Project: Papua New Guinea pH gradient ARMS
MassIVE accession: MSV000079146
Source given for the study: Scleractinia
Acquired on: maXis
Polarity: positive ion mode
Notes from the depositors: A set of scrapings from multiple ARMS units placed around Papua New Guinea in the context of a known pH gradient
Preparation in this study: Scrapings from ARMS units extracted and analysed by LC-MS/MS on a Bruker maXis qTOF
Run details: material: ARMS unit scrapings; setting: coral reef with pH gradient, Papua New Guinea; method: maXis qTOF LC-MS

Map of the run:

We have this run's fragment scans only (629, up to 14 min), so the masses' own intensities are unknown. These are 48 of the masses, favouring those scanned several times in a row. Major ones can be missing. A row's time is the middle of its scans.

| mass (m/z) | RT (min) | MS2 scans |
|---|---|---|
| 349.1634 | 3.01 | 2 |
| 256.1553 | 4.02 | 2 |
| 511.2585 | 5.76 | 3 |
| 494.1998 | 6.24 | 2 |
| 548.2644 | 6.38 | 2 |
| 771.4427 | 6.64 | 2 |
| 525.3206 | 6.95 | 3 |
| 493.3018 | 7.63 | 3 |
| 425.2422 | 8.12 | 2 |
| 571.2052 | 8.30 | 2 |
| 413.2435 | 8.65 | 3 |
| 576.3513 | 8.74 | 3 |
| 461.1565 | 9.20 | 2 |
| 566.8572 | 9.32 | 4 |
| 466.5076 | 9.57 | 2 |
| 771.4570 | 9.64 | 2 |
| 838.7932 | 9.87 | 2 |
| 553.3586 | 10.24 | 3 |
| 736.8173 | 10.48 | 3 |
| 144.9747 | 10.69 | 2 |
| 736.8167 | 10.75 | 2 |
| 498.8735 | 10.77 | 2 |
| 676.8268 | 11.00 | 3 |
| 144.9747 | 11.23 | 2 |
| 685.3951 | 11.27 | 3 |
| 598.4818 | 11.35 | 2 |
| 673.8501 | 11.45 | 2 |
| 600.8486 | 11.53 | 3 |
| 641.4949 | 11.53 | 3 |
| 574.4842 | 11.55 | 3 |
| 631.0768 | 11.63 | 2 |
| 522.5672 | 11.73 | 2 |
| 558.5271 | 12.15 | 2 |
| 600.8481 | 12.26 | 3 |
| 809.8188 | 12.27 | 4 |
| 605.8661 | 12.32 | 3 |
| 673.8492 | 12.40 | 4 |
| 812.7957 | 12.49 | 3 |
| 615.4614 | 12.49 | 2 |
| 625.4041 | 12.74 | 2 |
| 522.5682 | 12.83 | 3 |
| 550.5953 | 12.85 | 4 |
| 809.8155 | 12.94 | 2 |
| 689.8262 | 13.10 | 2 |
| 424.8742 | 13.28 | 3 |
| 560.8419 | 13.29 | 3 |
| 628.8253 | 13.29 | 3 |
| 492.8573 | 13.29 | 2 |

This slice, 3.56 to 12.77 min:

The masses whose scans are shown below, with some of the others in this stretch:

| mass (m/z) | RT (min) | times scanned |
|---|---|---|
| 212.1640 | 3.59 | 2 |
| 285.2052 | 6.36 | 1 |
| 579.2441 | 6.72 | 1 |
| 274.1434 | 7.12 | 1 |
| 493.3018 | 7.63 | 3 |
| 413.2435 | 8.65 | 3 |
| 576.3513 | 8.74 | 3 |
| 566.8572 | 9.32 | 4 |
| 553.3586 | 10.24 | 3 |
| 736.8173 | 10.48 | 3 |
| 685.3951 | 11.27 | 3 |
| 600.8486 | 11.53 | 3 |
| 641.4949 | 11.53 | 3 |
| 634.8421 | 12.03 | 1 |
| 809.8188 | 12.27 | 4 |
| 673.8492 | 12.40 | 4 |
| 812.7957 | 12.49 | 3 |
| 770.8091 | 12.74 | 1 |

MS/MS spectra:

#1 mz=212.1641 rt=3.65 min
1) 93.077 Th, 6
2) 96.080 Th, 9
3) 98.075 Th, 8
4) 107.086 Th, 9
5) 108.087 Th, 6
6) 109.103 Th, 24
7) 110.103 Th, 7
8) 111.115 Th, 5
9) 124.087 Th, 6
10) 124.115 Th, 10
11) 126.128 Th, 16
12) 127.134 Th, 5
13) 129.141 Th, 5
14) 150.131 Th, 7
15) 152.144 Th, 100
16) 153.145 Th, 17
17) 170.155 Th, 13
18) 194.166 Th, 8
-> Ion formula probably C12H22NO2+.
Peak formulas, by exact mass: 170.155 = C10H20NO+ loss of C2H2O; 152.144 = C10H18N+ loss of C2H4O2; 126.128 = C8H16N+ loss of C4H6O2; 111.115 = C8H15+; 107.086 = C8H11+; 96.080 = C6H10N+

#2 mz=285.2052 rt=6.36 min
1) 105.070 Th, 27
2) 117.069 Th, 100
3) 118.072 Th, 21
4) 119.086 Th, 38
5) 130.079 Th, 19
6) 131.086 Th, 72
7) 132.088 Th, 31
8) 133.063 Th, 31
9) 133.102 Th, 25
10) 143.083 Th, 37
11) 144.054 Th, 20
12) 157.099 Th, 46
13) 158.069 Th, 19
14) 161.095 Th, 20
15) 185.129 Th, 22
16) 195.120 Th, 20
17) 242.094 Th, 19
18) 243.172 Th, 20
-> Ion formula probably C16H29O4+.
Peak formulas, by exact mass: 143.083 = C11H11+; 133.102 = C10H13+; 133.063 = C9H9O+; 131.086 = C10H11+; 119.086 = C9H11+; 117.069 = C9H9+; 105.070 = C8H9+

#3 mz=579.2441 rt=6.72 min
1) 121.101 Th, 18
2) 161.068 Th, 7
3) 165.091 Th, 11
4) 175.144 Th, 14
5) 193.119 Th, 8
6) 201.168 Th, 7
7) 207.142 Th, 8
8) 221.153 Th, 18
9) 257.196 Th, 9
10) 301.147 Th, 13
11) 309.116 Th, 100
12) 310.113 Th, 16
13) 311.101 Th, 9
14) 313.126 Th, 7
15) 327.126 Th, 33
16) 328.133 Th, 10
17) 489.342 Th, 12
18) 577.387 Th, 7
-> Ion formula probably C29H39O12+.
Peak formulas, by exact mass: 327.126 = C12H23O10+; 313.126 = C15H21O7+; 309.116 = C12H21O9+; 301.147 = C11H25O9+; 221.153 = C14H21O2+; 165.091 = C10H13O2+; 121.101 = C9H13+

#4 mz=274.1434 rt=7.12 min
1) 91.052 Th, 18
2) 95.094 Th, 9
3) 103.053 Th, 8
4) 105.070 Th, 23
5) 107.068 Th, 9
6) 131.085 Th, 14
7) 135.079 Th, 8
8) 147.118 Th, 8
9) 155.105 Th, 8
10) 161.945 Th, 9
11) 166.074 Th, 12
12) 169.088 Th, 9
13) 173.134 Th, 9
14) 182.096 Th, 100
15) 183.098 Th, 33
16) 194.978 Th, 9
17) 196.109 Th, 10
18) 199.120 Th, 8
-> Ion formula probably C16H20NO3+.
Peak formulas, by exact mass: 182.096 = C13H12N+ loss of C3H8O3; 173.134 = C13H17+; 155.105 = C9H15O2+; 147.118 = C11H15+; 135.079 = C9H11O+; 131.085 = C10H11+; 105.070 = C8H9+; 103.053 = C8H7+
Structure candidates for C16H19NO3 [M+H]+, most likely first: Prodolic acid, CCCC1(CC(=O)O)OCCc2c1[nH]c1ccccc21 15%; alpha-Erythroidine, COC1C=CC2=CCN3CCC4COC(=O)C=C4C23C1 4%; COC(=O)C12CC=CC(OC)N1C2c1ccc(C)cc1 3%; COC(=O)c1ccc(-n2c(C)cc(CO)c2C)c(C)c1 3%; other 75%

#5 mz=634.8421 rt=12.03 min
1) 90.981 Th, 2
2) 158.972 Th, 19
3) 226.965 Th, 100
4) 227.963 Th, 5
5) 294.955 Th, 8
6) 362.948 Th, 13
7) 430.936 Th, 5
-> Reads as inorganic or metal-containing ion.

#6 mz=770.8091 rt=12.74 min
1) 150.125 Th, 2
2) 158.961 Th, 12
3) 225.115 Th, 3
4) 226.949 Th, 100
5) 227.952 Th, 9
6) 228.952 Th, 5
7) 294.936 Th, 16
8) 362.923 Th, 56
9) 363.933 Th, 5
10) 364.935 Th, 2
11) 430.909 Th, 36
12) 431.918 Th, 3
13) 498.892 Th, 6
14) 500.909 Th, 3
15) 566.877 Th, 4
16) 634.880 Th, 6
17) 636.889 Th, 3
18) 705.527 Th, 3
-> Reads as salt cluster ion (C9H11O22PNa10K+).

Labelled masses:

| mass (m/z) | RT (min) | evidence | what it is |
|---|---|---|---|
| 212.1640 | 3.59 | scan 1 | tentatively C12H22NO2+ |
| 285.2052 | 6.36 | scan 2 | tentatively C16H29O4+ |
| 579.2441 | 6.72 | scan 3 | tentatively C29H39O12+ |
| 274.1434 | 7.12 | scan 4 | tentatively C16H20NO3+ |
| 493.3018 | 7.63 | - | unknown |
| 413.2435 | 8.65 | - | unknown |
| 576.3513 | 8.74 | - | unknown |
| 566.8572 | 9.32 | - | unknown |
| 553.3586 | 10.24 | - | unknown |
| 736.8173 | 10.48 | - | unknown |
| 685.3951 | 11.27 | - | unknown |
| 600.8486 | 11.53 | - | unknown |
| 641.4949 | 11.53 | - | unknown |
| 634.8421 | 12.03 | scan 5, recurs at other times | probably an inorganic or metal-containing ion (perhaps background, or a peak's tail) |
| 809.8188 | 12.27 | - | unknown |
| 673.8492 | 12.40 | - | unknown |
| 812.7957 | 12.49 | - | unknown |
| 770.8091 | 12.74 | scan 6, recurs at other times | probably a salt cluster ion (perhaps background, or a peak's tail) |